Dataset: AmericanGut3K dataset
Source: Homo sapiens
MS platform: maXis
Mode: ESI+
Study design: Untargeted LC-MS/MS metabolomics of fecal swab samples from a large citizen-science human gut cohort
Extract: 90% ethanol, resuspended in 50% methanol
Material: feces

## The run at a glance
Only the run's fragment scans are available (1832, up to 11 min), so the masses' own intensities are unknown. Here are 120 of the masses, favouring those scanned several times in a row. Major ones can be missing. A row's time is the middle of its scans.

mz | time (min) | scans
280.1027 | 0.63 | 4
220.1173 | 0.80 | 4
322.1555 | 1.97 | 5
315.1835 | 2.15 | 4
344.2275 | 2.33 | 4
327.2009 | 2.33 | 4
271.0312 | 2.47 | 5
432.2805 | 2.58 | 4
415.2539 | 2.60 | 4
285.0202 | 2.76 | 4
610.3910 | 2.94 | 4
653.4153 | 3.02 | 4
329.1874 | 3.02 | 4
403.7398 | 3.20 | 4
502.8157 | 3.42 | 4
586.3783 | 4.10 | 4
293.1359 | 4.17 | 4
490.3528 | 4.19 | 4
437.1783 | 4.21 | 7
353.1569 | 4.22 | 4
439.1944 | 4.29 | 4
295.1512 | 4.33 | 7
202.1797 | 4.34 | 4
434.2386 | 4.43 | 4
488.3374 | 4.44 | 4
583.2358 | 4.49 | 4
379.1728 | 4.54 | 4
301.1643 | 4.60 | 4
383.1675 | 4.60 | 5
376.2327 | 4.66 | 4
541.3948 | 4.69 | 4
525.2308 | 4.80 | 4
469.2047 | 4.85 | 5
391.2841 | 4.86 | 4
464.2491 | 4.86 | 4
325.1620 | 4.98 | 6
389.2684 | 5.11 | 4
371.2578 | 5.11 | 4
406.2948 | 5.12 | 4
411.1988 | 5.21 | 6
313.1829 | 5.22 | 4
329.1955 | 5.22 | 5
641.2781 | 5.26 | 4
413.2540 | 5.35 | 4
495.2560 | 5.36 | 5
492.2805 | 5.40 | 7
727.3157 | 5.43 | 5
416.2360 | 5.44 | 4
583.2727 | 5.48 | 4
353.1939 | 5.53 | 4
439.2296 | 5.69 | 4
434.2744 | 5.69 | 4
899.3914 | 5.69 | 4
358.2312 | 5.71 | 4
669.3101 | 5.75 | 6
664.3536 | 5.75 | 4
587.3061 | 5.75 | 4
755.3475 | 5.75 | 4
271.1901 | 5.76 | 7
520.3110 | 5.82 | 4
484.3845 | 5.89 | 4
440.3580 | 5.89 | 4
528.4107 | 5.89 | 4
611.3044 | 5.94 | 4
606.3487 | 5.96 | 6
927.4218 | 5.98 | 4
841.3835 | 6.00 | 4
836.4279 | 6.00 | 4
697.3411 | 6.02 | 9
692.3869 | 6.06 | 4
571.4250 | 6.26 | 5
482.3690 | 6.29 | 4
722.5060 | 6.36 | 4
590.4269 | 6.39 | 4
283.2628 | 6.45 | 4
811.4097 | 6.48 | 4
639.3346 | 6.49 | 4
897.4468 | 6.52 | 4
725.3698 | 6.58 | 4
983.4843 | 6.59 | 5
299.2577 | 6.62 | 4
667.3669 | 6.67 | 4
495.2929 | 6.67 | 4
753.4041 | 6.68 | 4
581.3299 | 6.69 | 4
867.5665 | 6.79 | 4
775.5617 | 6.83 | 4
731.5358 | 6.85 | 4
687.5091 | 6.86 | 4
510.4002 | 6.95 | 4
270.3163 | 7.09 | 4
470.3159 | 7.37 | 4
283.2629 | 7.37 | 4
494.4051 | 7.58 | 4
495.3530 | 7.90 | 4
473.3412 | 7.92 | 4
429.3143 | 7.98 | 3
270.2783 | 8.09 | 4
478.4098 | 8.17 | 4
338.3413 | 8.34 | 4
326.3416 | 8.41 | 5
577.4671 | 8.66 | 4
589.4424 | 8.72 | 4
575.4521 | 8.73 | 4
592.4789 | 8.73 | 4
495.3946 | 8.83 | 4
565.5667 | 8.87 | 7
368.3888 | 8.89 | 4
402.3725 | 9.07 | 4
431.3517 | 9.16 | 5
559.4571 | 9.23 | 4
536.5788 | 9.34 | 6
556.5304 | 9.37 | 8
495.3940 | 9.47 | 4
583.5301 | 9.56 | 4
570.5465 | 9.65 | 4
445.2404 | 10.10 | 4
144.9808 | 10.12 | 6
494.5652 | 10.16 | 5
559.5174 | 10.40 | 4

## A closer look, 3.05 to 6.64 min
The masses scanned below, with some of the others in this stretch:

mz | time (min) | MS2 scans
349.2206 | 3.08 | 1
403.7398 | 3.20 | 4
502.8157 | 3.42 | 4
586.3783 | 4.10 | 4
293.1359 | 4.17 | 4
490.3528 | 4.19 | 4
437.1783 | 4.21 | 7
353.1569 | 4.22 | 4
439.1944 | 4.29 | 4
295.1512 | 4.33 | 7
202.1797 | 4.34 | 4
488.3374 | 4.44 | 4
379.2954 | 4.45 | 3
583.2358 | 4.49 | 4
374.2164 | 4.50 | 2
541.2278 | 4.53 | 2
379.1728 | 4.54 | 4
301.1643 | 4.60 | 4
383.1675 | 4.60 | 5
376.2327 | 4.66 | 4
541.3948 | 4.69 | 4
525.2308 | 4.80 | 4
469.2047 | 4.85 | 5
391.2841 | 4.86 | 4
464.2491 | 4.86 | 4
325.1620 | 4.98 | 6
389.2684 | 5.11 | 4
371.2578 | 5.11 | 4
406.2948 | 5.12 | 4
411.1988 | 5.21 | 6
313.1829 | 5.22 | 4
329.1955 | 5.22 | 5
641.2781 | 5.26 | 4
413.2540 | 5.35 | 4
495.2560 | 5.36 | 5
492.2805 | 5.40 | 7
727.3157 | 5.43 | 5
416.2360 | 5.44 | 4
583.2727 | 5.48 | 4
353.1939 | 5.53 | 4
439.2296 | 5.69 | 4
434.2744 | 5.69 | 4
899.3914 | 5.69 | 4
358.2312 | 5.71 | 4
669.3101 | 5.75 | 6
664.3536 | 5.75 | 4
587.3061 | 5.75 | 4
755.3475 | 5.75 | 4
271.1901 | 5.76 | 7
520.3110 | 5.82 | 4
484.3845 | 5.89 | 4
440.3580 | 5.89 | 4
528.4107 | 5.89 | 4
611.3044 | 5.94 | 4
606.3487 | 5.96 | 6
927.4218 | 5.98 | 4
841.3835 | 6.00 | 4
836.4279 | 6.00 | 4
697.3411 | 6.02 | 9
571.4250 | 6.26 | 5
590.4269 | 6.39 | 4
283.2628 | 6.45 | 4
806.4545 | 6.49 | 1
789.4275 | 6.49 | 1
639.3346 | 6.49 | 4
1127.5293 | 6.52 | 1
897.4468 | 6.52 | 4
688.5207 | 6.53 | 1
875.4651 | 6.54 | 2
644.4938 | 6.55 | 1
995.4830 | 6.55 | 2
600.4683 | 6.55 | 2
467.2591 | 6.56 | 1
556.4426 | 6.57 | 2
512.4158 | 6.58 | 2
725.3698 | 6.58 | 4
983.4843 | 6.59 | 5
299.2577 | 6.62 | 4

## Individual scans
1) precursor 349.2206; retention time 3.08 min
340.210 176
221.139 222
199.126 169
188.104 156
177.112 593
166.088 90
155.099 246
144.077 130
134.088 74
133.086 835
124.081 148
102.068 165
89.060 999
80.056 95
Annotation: Candidate ion formulas, none certain: C17H33O7+, score 0.30. Small ions: 89.060 C4H9O2+. Commonly read as 89.060 (polyethylene glycol unit), though other structures fit.

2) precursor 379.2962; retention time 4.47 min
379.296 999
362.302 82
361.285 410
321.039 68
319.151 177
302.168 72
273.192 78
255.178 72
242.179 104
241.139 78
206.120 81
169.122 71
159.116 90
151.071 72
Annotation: Tentative composition C22H39N2O3+.

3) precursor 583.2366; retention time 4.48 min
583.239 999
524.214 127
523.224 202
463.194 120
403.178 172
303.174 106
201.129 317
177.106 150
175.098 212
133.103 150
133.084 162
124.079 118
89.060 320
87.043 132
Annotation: Tentative composition C28H39O13+. A better scan would help confirm this.

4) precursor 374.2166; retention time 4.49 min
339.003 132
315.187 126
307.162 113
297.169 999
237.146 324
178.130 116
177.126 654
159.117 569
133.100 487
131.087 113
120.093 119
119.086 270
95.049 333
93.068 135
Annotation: Tentative composition C18H32NO7+. Confidence 0.82.
Ranked candidates for C18H28O7 [M+NH4]+:
CC12CC=CC3C1CC(O)C2(C)C3OC1OC(CO)C(O)C(O)C1O (18%)
CC12CC=CC3(OC4OC(CO)C(O)C(O)C4O)CC1C(O)CC32C (4%)
not listed (78%)
Assigned peaks:
m/z 95.049 C6H7O+
m/z 119.086 C9H11+
m/z 120.093 C9H12+•
m/z 177.126 C12H17O+
m/z 297.169 C16H25O5+ loss of C2H7NO2

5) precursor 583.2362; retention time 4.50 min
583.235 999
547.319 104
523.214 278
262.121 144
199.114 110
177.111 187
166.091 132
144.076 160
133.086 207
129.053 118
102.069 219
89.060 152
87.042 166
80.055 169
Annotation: Tentative composition C28H39O13+. A better scan would help confirm this.

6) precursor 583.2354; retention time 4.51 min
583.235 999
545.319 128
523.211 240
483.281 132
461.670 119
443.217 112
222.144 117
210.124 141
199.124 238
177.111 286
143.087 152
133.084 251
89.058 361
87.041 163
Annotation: Tentative composition C28H39O13+. A better scan would help confirm this.

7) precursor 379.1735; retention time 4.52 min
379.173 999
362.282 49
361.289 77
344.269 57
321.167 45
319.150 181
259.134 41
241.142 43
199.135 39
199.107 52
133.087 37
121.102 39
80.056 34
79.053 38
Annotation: Composition C18H28NaO7+; not identified further. A better scan would help confirm this.

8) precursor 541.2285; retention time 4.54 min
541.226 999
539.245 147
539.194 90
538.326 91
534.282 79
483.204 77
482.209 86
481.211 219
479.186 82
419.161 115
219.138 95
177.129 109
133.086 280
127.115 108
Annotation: Unknown.

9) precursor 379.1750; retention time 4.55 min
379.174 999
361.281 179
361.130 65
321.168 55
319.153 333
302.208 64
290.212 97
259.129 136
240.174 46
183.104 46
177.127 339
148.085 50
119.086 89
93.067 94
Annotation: Tentative composition C20H27O7+.

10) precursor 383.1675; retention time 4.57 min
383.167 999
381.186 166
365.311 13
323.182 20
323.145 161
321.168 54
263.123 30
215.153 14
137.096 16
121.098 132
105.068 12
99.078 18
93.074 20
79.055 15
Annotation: Tentative composition C17H28NaO8+. A better scan would help confirm this. Confidence 0.81.
Assigned peaks:
m/z 137.096 C9H13O+
m/z 263.123 C13H20NaO4+
m/z 321.168 C16H26NaO5+ loss of CH2O3
m/z 323.145 C15H24NaO6+ loss of C2H4O2
m/z 383.167 C17H28NaO8+ (precursor)

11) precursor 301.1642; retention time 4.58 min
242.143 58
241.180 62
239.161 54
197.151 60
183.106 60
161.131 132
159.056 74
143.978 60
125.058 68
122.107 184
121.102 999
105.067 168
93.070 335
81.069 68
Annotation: Composition C15H25O6+; not identified further. A better scan would help confirm this. Confidence 0.93.
Assigned peaks:
m/z 81.069 C6H9+
m/z 93.070 C7H9+
m/z 121.102 C9H13+

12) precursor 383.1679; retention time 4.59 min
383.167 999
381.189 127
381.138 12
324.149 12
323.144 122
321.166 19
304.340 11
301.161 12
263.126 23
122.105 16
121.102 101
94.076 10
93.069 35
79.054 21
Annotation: Ion C17H28NaO8+, likely [M+Na]+ of C17H28O8; structure open. Confidence 0.95. Class: Carboxylic acids and derivatives.
Assigned peaks:
m/z 79.054 C6H7+
m/z 93.069 C7H9+
m/z 121.102 C9H13+
m/z 263.126 C15H19O4+
m/z 301.161 C13H26NaO6+ loss of C4H2O2
m/z 321.166 C16H26NaO5+ loss of CH2O3
m/z 323.144 C15H24NaO6+ loss of C2H4O2
m/z 383.167 C17H28NaO8+ (precursor)

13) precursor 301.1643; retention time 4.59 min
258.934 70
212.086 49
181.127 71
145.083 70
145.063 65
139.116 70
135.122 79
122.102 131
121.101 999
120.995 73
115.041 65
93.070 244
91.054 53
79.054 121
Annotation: Ion C15H25O6+, likely [M+H]+ of C15H24O6; structure open. Confidence 0.79.
Assigned peaks:
m/z 79.054 C6H7+
m/z 91.054 C7H7+
m/z 93.070 C7H9+
m/z 121.101 C9H13+

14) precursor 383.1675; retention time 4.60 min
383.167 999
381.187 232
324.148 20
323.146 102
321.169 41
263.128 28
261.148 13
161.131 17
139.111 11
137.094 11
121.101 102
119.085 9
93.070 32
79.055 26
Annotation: Ion C17H28NaO8+, likely [M+Na]+ of C17H28O8; structure open. Confidence 0.97. Class: Carboxylic acids and derivatives.
Ranked candidates for C17H28O8 [M+Na]+:
4,6,8-triacetyloxynonan-2-yl acetate, CC(=O)OC(C)CC(CC(CC(C)OC(C)=O)OC(C)=O)OC(C)=O (25%)
[5-acetyloxy-3,3-bis(2-acetyloxyethyl)pentyl] acetate, CC(=O)OCCC(CCOC(C)=O)(CCOC(C)=O)CCOC(C)=O (23%)
[(2R,3R,4R,5S)-3,4,5-triacetyloxynonan-2-yl] acetate, CCCCC(OC(C)=O)C(OC(C)=O)C(OC(C)=O)C(C)OC(C)=O (8%)
not listed (44%)
Assigned peaks:
m/z 79.055 C6H7+
m/z 93.070 C7H9+
m/z 121.101 C9H13+
m/z 139.111 C9H15O+
m/z 161.131 C12H17+
m/z 261.148 C16H21O3+
m/z 263.128 C15H19O4+
m/z 323.146 C15H24NaO6+ loss of C2H4O2
m/z 383.167 C17H28NaO8+ (precursor)

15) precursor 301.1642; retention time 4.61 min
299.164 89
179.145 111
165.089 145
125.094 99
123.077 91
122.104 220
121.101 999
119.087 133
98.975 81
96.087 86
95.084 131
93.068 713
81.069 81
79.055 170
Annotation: Tentative composition C15H25O6+.

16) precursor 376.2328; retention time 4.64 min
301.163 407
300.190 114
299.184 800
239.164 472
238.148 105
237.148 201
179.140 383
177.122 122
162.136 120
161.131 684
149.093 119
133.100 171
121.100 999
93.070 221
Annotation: Composition C18H34NO7+; not identified further. A better scan would help confirm this.

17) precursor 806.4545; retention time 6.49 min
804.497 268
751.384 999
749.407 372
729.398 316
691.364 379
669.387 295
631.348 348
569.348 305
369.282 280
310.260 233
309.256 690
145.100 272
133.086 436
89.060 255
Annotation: Tentative composition C39H68NO16+. A better scan would help confirm this.

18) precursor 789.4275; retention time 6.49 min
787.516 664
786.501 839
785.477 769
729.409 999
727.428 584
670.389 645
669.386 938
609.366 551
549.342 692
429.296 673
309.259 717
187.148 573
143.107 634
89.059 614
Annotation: Mass differences fit C6H12O6 to 609.366. Small ions: 143.107 C8H15O2+, 89.059 C4H9O2+. Commonly read as 89.059 (polyethylene glycol unit), though other structures fit.

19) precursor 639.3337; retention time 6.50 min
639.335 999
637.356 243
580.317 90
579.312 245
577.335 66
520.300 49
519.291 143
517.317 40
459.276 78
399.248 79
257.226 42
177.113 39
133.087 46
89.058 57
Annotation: Tentative composition C31H52NaO12+. A better scan would help confirm this. Confidence 0.79.
Assigned peaks:
m/z 257.226 C19H29+
m/z 399.248 C23H36NaO4+
m/z 517.317 C30H45O7+
m/z 577.335 C30H50NaO9+ loss of CH2O3
m/z 579.312 C29H48NaO10+ loss of C2H4O2
m/z 639.335 C31H52NaO12+ (precursor)

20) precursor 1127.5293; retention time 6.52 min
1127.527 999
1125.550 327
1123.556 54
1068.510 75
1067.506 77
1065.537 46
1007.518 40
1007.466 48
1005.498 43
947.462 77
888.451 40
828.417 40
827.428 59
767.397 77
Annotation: Mass differences fit C2H4O2 to 1067.506, C6H12O6 to 947.462.

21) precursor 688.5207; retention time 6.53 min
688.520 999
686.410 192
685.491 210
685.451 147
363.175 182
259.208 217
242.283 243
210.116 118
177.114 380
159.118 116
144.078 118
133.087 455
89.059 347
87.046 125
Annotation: Tentative composition C34H74NO12+.

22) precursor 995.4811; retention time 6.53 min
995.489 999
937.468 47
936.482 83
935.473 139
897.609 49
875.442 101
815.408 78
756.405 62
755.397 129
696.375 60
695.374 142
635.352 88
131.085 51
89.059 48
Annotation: Small ions: 131.085 C10H11+, 89.059 C4H9O2+. Commonly read as 89.059 (polyethylene glycol unit), though other structures fit.

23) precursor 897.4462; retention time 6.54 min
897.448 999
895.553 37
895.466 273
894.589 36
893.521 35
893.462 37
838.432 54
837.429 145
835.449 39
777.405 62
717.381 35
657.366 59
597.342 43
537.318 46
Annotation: Tentative composition C43H70NaO18+. Another ion of the same compound would help confirm this.

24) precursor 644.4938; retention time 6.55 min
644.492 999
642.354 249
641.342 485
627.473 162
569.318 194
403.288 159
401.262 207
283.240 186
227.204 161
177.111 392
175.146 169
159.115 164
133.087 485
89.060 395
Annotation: Tentative composition C32H70NO11+.

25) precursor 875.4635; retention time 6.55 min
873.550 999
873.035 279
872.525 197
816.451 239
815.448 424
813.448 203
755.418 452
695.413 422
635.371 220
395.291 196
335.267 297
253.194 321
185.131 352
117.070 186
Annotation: Tentative composition C43H71O18+.

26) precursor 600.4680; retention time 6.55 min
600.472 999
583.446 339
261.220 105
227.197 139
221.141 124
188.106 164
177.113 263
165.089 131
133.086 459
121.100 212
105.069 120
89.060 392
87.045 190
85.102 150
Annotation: Small ions: 121.100 C9H13+, 105.069 C8H9+, 89.060 C4H9O2+, 85.102 C6H13+. Commonly read as 89.060 (polyethylene glycol unit), though other structures fit.

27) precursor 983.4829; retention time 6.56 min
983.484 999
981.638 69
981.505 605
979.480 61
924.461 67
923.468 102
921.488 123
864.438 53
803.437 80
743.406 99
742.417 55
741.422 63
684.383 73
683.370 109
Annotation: Tentative composition C47H76NaO20+.

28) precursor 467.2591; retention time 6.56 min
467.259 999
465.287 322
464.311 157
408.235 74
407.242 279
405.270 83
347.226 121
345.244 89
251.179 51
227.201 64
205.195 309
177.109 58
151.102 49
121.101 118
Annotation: Tentative composition C23H40NaO8+. A better scan would help confirm this.

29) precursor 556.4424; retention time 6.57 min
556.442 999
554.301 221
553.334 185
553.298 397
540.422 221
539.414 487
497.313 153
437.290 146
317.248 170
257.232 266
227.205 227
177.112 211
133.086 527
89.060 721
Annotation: Ion C28H62NO9+, likely [M+NH4]+ of C28H58O9; structure open.

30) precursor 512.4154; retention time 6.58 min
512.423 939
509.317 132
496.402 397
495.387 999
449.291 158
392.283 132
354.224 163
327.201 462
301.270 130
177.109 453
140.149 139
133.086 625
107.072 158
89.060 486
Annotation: Mass differences fit NH3 to 495.387. Small ions: 89.060 C4H9O2+. Commonly read as 89.060 (polyethylene glycol unit), though other structures fit.

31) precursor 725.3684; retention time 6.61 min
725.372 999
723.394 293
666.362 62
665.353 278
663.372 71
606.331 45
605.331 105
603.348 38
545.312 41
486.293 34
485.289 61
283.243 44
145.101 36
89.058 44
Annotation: Tentative composition C35H58NaO14+. A better scan would help confirm this. Confidence 0.81.
Assigned peaks:
m/z 145.101 C11H13+
m/z 283.243 C21H31+
m/z 486.293 C27H43NaO6+•
m/z 545.312 C24H49O13+
m/z 663.372 C34H56NaO11+ loss of CH2O3
m/z 666.362 C35H54O12+•
m/z 725.372 C35H58NaO14+ (precursor)

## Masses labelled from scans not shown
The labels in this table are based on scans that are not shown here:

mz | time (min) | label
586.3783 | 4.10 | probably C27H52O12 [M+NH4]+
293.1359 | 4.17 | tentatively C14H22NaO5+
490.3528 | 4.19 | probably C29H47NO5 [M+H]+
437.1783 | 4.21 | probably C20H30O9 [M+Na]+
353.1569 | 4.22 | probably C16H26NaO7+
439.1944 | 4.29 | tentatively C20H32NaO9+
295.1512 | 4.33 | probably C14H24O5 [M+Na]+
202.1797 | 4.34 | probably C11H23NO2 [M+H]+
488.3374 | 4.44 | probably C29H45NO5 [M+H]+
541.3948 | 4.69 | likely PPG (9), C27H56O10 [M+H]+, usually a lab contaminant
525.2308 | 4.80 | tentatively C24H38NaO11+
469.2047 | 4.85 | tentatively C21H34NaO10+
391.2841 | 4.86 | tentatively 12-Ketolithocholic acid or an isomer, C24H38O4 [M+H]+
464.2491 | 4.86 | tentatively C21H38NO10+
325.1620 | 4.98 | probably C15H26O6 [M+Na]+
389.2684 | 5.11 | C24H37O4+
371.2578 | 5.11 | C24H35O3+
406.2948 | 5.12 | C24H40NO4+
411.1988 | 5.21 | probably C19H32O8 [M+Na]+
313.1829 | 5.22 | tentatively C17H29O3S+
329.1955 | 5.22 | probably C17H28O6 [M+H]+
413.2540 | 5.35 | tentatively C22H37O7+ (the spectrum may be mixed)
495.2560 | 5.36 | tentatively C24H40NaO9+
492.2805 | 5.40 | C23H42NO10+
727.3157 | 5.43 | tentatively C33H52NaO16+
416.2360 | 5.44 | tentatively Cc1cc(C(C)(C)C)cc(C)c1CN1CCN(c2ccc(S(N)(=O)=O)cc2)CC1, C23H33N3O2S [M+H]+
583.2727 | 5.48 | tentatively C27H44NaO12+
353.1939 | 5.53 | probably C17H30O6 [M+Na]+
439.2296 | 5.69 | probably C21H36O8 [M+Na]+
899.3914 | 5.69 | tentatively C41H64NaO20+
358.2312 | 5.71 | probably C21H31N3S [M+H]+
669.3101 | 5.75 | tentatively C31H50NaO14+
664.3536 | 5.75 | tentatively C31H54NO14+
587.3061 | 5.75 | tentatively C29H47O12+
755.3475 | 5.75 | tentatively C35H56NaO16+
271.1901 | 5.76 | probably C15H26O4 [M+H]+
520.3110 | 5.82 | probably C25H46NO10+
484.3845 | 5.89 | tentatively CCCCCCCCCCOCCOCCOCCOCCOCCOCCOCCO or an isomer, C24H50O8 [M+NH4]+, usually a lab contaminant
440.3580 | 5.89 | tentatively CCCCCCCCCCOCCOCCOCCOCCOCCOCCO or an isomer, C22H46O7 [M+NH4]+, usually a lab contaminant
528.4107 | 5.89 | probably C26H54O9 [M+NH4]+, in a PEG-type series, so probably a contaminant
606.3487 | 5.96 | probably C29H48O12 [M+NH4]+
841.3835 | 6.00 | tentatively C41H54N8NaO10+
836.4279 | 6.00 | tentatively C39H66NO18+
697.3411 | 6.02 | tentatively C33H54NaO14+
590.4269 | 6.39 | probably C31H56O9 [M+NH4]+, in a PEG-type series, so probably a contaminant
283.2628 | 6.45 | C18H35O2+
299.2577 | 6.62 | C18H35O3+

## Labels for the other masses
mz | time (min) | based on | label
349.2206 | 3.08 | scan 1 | no label
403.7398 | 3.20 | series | likely a PEG-type polymer or detergent, in a series with steps of C2H4O
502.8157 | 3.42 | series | likely a PEG-type polymer or detergent, in a series with steps of C2H4O
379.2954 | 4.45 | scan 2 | tentatively C22H39N2O3+
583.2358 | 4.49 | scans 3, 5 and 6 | tentatively C28H39O13+
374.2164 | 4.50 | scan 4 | tentatively C18H32NO7+
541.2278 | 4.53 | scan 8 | no label
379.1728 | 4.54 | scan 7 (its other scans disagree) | probably C18H28NaO7+
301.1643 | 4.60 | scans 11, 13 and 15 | probably C15H24O6 [M+H]+
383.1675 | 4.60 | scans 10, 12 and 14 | probably C17H28O8 [M+Na]+
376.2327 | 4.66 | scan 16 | probably C18H34NO7+
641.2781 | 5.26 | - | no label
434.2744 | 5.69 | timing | probably [M+NH4]+ of the molecule that gives 439.2296 (C21H36O8)
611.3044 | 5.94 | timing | probably [M+Na]+ of the molecule that gives 606.3487 (C29H48O12)
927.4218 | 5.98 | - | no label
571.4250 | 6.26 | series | likely a PEG-type polymer or detergent, in a series with steps of C2H4O
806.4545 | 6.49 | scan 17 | tentatively C39H68NO16+
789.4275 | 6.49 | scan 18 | no label
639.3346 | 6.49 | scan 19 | tentatively C31H52NaO12+
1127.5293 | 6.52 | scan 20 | no label
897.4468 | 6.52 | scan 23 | tentatively C43H70NaO18+
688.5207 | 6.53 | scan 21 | tentatively C34H74NO12+, in a PEG-type series, so probably a contaminant
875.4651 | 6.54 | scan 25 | tentatively C43H71O18+
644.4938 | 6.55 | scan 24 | tentatively C32H70NO11+, in a PEG-type series, so probably a contaminant
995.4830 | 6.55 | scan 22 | no label
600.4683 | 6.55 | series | likely a PEG-type polymer or detergent, in a series with steps of C2H4O
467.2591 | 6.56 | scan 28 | tentatively C23H40NaO8+
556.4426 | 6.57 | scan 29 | probably C28H58O9 [M+NH4]+, in a PEG-type series, so probably a contaminant
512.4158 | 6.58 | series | likely a PEG-type polymer or detergent, in a series with steps of C2H4O
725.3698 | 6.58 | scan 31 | tentatively C35H58NaO14+
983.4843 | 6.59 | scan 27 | tentatively C47H76NaO20+

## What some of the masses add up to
- At 5.69 min, 2 masses probably come from one molecule, C21H36O8: 439.2296 [M+Na]+ and 434.2744 [M+NH4]+.
- At 5.96 min, 2 masses probably come from one molecule, C29H48O12: 606.3487 [M+NH4]+ and 611.3044 [M+Na]+.